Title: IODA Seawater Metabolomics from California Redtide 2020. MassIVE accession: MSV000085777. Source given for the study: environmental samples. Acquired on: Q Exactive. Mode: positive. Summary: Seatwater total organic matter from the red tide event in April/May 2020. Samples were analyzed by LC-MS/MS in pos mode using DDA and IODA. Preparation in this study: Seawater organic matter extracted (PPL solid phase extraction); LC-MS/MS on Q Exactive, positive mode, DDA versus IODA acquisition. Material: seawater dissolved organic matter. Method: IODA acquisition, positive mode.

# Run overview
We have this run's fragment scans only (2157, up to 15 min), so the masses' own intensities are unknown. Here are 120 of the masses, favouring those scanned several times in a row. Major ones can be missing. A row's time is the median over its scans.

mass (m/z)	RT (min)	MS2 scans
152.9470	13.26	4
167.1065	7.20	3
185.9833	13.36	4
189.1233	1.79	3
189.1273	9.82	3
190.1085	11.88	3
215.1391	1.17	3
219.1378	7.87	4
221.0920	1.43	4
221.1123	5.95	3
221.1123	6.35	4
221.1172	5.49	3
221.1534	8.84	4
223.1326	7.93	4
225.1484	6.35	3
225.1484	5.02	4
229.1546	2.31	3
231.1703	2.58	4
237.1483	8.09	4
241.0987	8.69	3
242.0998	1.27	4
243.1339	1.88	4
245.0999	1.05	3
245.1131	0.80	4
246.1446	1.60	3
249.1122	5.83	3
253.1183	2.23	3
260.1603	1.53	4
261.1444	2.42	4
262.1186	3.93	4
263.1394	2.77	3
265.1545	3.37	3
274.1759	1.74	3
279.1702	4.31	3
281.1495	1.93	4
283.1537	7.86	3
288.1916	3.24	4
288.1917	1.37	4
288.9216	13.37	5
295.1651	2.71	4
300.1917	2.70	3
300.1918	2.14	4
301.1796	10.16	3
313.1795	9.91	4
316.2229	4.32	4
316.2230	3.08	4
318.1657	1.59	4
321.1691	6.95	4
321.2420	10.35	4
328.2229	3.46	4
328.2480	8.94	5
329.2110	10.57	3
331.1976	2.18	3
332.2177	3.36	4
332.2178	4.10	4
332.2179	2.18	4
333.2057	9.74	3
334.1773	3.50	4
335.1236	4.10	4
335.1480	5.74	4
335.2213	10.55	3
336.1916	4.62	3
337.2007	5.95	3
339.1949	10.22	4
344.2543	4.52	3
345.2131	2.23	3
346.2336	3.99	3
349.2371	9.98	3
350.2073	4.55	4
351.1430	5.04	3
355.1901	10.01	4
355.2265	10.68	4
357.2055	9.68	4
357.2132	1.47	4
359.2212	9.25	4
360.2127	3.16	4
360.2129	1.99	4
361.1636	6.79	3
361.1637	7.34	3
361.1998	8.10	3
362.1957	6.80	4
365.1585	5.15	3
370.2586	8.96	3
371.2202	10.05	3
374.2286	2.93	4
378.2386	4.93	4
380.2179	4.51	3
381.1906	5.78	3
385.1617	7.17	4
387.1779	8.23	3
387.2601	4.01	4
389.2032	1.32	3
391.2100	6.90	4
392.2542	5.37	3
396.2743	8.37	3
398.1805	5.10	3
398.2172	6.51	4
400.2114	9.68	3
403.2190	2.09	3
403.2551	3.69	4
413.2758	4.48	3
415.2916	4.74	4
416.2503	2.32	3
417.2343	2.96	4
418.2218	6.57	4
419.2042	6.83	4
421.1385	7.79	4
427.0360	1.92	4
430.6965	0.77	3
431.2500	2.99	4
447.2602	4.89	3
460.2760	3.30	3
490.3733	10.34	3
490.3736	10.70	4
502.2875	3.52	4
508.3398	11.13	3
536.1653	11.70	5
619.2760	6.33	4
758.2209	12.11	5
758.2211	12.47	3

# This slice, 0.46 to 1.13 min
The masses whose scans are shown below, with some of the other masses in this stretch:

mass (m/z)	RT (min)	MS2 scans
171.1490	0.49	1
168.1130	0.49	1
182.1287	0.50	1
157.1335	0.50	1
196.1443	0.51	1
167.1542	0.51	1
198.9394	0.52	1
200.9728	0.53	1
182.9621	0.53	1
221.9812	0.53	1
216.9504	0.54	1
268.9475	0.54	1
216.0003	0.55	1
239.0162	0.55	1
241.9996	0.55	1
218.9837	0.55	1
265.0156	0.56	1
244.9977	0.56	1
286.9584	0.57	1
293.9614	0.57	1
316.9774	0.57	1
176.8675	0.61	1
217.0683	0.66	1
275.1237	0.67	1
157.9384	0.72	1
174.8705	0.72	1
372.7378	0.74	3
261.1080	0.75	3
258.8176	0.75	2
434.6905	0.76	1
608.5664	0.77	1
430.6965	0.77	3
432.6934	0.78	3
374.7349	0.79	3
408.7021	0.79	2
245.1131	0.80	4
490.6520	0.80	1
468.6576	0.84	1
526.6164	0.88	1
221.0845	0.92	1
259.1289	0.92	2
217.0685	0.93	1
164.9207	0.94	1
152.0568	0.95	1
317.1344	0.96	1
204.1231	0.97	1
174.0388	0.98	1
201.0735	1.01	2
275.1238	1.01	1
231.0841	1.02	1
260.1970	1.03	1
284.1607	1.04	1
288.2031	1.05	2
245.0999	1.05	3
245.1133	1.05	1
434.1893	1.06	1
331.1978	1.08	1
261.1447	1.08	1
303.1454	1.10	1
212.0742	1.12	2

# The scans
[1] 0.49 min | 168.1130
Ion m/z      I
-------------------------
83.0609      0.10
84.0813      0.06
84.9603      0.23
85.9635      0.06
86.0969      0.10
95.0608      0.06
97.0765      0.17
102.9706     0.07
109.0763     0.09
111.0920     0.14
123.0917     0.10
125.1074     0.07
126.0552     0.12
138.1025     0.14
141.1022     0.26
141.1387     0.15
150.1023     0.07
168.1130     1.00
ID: Ion formula probably C8H14N3O+. Confidence 0.80.
Peak formulas, by exact mass:
83.0609 C4H7N2+ (loss of C4H7NO)
84.0813 C5H10N+ (loss of C3H4N2O)
86.0969 C5H12N+ (loss of C3H2N2O)
95.0608 C5H7N2+ (loss of C3H7NO)
97.0765 C5H9N2+ (loss of C3H5NO)
109.0763 C6H9N2+ (loss of C2H5NO)
111.0920 C6H11N2+ (loss of C2H3NO)
123.0917 C7H11N2+ (loss of CH3NO)
125.1074 C7H13N2+ (loss of HNCO)
138.1025 C7H12N3+ (loss of CH2O)
141.1022 C7H13N2O+ (loss of HCN)
150.1023 C8H12N3+ (loss of H2O)
168.1130 C8H14N3O+ (precursor)

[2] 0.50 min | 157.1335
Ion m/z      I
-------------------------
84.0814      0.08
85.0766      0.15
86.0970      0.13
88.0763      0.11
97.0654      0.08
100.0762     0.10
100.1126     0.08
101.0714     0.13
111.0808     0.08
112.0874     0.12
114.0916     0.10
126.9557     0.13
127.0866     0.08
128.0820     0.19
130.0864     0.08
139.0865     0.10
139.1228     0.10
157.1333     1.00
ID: C8H17N2O+; most likely C8H16N2O as [M+H]+. No structure assigned. Confidence 0.78.
Peak formulas, by exact mass:
84.0814 C5H10N+ (loss of C3H7NO)
85.0766 C4H9N2+ (loss of C4H8O)
86.0970 C5H12N+ (loss of C3H5NO)
88.0763 C4H10NO+ (loss of C4H7N)
97.0654 C6H9O+ (loss of C2H8N2)
100.0762 C5H10NO+ (loss of C3H7N)
100.1126 C6H14N+ (loss of C2H3NO)
101.0714 C4H9N2O+ (loss of C4H8)
111.0808 C7H11O+ (loss of CH6N2)
114.0916 C6H12NO+ (loss of C2H5N)
127.0866 C6H11N2O+ (loss of C2H6)
139.1228 C8H15N2+ (loss of H2O)
157.1333 C8H17N2O+ (precursor)

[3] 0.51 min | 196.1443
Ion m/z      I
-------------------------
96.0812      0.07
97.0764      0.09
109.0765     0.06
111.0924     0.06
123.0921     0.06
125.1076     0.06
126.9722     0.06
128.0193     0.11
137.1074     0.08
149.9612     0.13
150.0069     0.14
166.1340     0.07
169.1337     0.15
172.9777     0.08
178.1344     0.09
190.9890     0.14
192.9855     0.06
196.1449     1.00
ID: C10H18N3O+; most likely C10H17N3O as [M+H]+. No structure assigned. Confidence 0.79.
Peak formulas, by exact mass:
96.0812 C6H10N+ (loss of C4H8N2O)
97.0764 C5H9N2+ (loss of C5H9NO)
109.0765 C6H9N2+ (loss of C4H9NO)
111.0924 C6H11N2+ (loss of C4H7NO)
123.0921 C7H11N2+ (loss of C3H7NO)
125.1076 C7H13N2+ (loss of C3H5NO)
137.1074 C8H13N2+ (loss of C2H5NO)
166.1340 C9H16N3+ (loss of CH2O)
169.1337 C9H17N2O+ (loss of HCN)
178.1344 C10H16N3+ (loss of H2O)
196.1449 C10H18N3O+ (precursor)

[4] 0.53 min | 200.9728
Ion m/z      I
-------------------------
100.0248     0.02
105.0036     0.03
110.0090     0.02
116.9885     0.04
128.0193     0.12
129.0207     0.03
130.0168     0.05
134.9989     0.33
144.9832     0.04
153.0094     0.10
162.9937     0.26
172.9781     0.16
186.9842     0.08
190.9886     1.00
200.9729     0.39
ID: Reads as calcium adduct ion (CaC8H3NO3+). A better scan would help confirm this. Confidence 0.91.

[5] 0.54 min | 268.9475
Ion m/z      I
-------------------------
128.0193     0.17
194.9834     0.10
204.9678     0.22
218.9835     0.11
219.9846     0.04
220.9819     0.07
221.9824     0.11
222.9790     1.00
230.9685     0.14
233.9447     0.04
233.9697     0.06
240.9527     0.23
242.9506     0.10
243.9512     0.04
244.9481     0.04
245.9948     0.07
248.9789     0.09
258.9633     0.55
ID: Reads as inorganic or metal-containing ion. Confidence 0.80.

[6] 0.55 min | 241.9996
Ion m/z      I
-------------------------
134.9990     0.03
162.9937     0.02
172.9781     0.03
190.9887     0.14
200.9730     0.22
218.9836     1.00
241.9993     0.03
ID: Reads as inorganic or metal-containing ion. Confidence 0.80.

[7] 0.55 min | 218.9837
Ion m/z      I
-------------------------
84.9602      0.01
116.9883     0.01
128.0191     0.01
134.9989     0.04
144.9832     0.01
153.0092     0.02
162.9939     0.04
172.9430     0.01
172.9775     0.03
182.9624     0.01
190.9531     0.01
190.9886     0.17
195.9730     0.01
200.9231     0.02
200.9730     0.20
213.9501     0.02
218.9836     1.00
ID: Reads as inorganic or metal-containing ion. Confidence 0.80.

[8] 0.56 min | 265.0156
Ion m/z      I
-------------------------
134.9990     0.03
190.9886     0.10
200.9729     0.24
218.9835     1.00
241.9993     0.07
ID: Reads as metal adduct ion. Confidence 0.66.

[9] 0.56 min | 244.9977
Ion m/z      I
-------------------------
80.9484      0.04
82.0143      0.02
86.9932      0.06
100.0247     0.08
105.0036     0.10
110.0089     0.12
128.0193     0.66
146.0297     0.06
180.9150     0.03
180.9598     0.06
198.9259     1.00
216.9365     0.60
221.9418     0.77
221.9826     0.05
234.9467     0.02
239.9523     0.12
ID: Reads as inorganic or metal-containing ion. Confidence 0.80.

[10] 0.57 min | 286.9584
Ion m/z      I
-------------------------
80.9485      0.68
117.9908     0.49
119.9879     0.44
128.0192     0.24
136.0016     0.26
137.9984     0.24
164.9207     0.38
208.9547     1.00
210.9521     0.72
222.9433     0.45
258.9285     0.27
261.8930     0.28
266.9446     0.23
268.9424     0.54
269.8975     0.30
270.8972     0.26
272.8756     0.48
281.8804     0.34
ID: Reads as inorganic or metal-containing ion. Confidence 0.80.

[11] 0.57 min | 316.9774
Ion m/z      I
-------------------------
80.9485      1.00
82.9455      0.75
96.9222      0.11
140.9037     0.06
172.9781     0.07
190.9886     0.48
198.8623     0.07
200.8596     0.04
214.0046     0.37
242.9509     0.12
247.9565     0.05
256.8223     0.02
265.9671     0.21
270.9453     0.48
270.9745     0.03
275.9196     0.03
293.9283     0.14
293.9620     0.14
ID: Reads as inorganic or metal-containing ion. Confidence 0.80.

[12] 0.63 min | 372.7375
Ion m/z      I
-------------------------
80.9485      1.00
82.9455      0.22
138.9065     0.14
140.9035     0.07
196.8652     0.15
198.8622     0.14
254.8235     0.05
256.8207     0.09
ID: Reads as inorganic or metal-containing ion. Confidence 0.80.

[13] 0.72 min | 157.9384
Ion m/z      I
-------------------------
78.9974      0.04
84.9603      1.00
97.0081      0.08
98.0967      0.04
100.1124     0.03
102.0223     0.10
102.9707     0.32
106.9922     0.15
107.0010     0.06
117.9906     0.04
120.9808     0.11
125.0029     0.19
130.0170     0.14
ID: Reads as inorganic or metal-containing ion. Confidence 0.80.

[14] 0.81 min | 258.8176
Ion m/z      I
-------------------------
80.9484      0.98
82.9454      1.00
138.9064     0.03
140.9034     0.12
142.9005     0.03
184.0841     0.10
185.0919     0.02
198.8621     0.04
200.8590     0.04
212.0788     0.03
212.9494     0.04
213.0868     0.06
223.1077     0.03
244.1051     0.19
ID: Reads as inorganic or metal-containing ion. Confidence 0.80.

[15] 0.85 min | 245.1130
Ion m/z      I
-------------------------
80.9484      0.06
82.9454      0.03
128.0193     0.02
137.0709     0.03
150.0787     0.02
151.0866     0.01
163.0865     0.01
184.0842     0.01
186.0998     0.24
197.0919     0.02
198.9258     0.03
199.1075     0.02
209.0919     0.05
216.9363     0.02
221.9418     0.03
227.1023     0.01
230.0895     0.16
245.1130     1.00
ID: [M+H]+ of C10H16N2O5, probably Palythine, COC1=C(NCC(=O)O)CC(O)(CO)CC1=N. Confidence 0.77. Likely class: Carboxylic acids and derivatives.
Chance of each structure for C10H16N2O5 [M+H]+:
Palythine, COC1=C(NCC(=O)O)CC(O)(CO)CC1=N: 77%
not listed: 23%
Peak formulas, by exact mass:
137.0709 C7H9N2O+ (loss of C3H8O4)
151.0866 C8H11N2O+ (loss of C2H6O4)
163.0865 C9H11N2O+
197.0919 C9H13N2O3+ (loss of CH4O2)
199.1075 C9H15N2O3+ (loss of CH2O2)
209.0919 C10H13N2O3+ (loss of 2 H2O)
227.1023 C10H15N2O4+ (loss of H2O)
230.0895 C9H14N2O5+•
245.1130 C10H17N2O5+ (precursor)

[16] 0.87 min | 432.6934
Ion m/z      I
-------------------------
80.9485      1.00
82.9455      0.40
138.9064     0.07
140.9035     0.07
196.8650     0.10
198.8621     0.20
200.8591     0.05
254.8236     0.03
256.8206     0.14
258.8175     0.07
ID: Reads as inorganic or metal-containing ion. Confidence 0.80.

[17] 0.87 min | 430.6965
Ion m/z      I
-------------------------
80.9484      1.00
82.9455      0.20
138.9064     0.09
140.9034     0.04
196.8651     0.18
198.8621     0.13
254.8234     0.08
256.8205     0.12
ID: Reads as inorganic or metal-containing ion. Confidence 0.80.

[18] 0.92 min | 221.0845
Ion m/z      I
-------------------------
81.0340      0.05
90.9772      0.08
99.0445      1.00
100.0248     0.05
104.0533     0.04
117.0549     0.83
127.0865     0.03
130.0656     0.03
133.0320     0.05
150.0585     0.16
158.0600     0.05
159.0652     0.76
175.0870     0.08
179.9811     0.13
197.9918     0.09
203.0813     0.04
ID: Ion formula probably C9H17O4S+. The call may need more than this one scan. Confidence 0.72.
Peak formulas, by exact mass:
81.0340 C5H5O+
99.0445 C5H7O2+ (loss of C4H10O2S)
117.0549 C5H9O3+ (loss of C4H8OS)
133.0320 C5H9O2S+ (loss of C4H8O2)
159.0652 C7H11O4+ (loss of C2H6S)

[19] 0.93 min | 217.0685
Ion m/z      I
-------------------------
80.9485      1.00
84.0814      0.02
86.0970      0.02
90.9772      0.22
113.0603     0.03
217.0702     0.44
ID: Ion formula probably C7H14NaO6+. A better scan would help confirm this.

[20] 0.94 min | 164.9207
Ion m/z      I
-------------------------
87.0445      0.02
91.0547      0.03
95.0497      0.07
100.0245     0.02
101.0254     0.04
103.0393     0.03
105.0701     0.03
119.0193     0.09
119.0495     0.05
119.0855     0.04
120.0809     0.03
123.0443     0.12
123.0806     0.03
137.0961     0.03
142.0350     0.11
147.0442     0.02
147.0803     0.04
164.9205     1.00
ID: Unknown.

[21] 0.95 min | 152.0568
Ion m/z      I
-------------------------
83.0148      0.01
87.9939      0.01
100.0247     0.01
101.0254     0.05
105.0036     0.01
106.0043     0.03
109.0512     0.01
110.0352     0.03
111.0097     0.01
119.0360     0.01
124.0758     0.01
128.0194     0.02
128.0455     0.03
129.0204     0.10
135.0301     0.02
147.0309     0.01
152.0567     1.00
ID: The ion is C5H6N5O+.

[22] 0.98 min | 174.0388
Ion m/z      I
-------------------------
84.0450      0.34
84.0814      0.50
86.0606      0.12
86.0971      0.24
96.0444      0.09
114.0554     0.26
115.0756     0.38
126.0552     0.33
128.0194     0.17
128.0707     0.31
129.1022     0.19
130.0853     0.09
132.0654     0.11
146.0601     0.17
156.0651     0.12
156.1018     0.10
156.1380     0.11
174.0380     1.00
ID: Ion formula probably C5H5N5NaO+. Another ion of the same compound would help confirm this.

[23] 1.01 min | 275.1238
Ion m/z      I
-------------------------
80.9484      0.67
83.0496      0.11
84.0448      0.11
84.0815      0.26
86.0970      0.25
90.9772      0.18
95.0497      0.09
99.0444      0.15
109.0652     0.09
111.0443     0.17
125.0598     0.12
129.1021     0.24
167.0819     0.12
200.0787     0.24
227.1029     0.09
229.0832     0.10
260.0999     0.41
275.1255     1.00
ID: Neutral losses: C2H6O to 229.0832. By mass alone: 167.0819 C8H11N2O2+, 129.1021 C6H13N2O+, 125.0598 C7H9O2+, 111.0443 C6H7O2+, 109.0652 C7H9O+, 99.0444 C5H7O2+, 95.0497 C6H7O+, 86.0970 C5H12N+, 84.0448 C4H6NO+, 83.0496 C5H7O+.

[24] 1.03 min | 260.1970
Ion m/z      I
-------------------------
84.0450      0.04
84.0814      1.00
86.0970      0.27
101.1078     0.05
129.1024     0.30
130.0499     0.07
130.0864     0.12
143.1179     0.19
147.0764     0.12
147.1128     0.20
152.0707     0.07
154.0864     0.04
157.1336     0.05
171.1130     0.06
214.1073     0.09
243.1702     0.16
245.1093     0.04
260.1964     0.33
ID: [M+H]+ of C12H25N3O3; a weak lead is H-Lys-Leu-OH, CC(C)CC(NC(=O)C(N)CCCCN)C(=O)O or something close to it. Confidence 0.55. Likely class: Carboxylic acids and derivatives.
Peak formulas, by exact mass:
84.0814 C5H10N+ (loss of C7H16N2O3)
86.0970 C5H12N+ (loss of C7H14N2O3)
101.1078 C5H13N2+ (loss of C7H13NO3)
129.1024 C6H13N2O+ (loss of C6H13NO2)
130.0499 C5H8NO3+ (loss of C7H18N2)
130.0864 C6H12NO2+ (loss of C6H14N2O)
143.1179 C7H15N2O+ (loss of C5H11NO2)
147.0764 C5H11N2O3+ (loss of C7H15N)
147.1128 C6H15N2O2+ (loss of C6H11NO)
157.1336 C8H17N2O+ (loss of C4H9NO2)
171.1130 C8H15N2O2+ (loss of C4H11NO)
243.1702 C12H23N2O3+ (loss of NH3)
260.1964 C12H26N3O3+ (precursor)

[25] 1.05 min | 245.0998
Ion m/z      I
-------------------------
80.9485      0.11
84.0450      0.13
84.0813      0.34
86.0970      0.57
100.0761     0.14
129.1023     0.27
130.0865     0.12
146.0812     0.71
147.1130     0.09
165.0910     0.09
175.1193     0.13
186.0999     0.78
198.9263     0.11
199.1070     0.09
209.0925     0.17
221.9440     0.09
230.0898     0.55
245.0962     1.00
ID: By mass alone: 129.1023 C6H13N2O+, 100.0761 C5H10NO+, 86.0970 C5H12N+, 84.0813 C5H10N+, 84.0450 C4H6NO+.

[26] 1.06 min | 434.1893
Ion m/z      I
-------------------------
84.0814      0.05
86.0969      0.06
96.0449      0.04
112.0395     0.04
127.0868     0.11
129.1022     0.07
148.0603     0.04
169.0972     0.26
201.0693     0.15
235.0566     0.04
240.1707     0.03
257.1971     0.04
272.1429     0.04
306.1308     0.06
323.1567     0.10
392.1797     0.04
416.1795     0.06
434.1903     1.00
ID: C17H32N5O4S2+; most likely C17H31N5O4S2 as [M+H]+. No structure assigned. Confidence 0.83. Likely class: Carboxylic acids and derivatives.
Peak formulas, by exact mass:
84.0814 C5H10N+
86.0969 C5H12N+
96.0449 C5H6NO+
112.0395 C5H6NO2+
127.0868 C6H11N2O+
129.1022 C6H13N2O+
148.0603 C5H10NO4+
169.0972 C8H13N2O2+
235.0566 C8H15N2O2S2+ (loss of C9H17N3O2)
240.1707 C12H22N3O2+ (loss of C5H10N2O2S2)
257.1971 C12H25N4O2+ (loss of C5H7NO2S2)
272.1429 C12H22N3O2S+ (loss of C5H10N2O2S)
306.1308 C12H24N3O2S2+ (loss of C5H8N2O2)
323.1567 C12H27N4O2S2+ (loss of C5H5NO2)
392.1797 C15H30N5O3S2+ (loss of C2H2O)
416.1795 C17H30N5O3S2+ (loss of H2O)
434.1903 C17H32N5O4S2+ (precursor)

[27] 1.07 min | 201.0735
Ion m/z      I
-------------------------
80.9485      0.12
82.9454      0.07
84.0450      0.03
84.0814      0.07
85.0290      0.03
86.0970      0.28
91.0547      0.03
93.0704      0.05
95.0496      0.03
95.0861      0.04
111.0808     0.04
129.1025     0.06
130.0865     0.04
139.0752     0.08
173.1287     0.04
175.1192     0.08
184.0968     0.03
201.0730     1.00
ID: By mass alone: 91.0547 C7H7+, 84.0450 C4H6NO+.

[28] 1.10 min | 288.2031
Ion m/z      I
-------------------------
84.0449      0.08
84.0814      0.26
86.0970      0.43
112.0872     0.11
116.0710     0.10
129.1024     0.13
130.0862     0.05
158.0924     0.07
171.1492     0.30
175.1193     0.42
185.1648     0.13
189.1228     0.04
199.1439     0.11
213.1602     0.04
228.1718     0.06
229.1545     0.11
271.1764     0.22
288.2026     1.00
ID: C12H26N5O3+; most likely C12H25N5O3 as [M+H]+. No structure assigned. Confidence 0.97. Likely class: Carboxylic acids and derivatives.
Chance of each structure for C12H25N5O3 [M+H]+:
LR dipeptide, CC(C)CC(N)C(=O)NC(CCCN=C(N)N)C(=O)O: 24%
isoleucylarginine, CCC(C)C(N)C(=O)NC(CCCN=C(N)N)C(=O)O: 13%
not listed: 63%
Peak formulas, by exact mass:
84.0449 C4H6NO+
84.0814 C5H10N+
86.0970 C5H12N+
112.0872 C5H10N3+ (loss of C7H16N2O3)
116.0710 C5H10NO2+ (loss of C7H16N4O)
129.1024 C6H13N2O+ (loss of C6H13N3O2)
130.0862 C6H12NO2+ (loss of C6H14N4O)
158.0924 C6H12N3O2+ (loss of C6H14N2O)
171.1492 C9H19N2O+ (loss of C3H7N3O2)
175.1193 C6H15N4O2+ (loss of C6H11NO)
185.1648 C10H21N2O+ (loss of C2H5N3O2)
189.1228 C8H17N2O3+ (loss of C4H9N3)
199.1439 C10H19N2O2+ (loss of C2H7N3O)
213.1602 C11H21N2O2+ (loss of CH5N3O)
228.1718 C11H22N3O2+ (loss of CH4N2O)
229.1545 C11H21N2O3+ (loss of CH5N3)
271.1764 C12H23N4O3+ (loss of NH3)
288.2026 C12H26N5O3+ (precursor)

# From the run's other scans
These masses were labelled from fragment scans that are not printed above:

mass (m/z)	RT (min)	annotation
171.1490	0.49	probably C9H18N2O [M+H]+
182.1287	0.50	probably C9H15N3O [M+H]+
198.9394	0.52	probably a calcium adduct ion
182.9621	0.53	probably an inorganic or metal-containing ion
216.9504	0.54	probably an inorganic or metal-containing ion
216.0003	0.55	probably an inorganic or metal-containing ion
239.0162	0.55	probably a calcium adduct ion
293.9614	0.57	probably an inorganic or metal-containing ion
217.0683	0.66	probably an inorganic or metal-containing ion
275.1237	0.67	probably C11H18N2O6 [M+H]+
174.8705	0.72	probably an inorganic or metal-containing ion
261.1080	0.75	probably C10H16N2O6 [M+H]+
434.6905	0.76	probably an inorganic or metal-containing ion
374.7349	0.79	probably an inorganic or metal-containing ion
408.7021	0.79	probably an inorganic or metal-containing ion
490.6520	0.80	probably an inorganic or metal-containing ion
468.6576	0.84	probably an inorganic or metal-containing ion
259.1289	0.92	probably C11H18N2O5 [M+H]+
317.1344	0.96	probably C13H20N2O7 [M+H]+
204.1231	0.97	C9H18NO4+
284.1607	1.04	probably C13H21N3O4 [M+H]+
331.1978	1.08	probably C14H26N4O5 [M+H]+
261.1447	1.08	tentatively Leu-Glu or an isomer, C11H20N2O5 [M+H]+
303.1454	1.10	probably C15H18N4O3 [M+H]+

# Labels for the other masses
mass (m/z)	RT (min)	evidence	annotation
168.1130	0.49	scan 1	tentatively C8H14N3O+
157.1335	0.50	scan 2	probably C8H16N2O [M+H]+
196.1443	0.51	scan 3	probably C10H17N3O [M+H]+
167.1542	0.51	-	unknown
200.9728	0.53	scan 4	probably a calcium adduct ion
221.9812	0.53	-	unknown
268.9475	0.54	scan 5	probably an inorganic or metal-containing ion
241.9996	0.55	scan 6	probably an inorganic or metal-containing ion
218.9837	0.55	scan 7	probably an inorganic or metal-containing ion
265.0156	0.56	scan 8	probably a metal adduct ion
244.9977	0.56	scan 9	probably an inorganic or metal-containing ion
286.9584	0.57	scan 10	probably an inorganic or metal-containing ion
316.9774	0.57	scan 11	probably an inorganic or metal-containing ion
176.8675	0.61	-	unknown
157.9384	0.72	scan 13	probably an inorganic or metal-containing ion
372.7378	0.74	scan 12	probably an inorganic or metal-containing ion
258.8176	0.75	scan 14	probably an inorganic or metal-containing ion
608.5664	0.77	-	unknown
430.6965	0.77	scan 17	probably an inorganic or metal-containing ion
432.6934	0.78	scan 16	probably an inorganic or metal-containing ion
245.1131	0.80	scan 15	likely Palythine, C10H16N2O5 [M+H]+
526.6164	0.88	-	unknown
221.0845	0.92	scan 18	tentatively C9H17O4S+
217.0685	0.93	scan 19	tentatively C7H14NaO6+
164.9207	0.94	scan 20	unknown
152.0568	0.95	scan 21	probably C5H6N5O+
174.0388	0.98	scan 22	tentatively C5H5N5NaO+
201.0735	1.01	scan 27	unknown
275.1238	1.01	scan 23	unknown
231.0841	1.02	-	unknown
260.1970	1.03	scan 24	tentatively H-Lys-Leu-OH or an isomer, C12H25N3O3 [M+H]+
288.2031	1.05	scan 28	probably C12H25N5O3 [M+H]+
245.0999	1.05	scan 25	unknown
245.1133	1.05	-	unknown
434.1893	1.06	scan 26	probably C17H31N5O4S2 [M+H]+
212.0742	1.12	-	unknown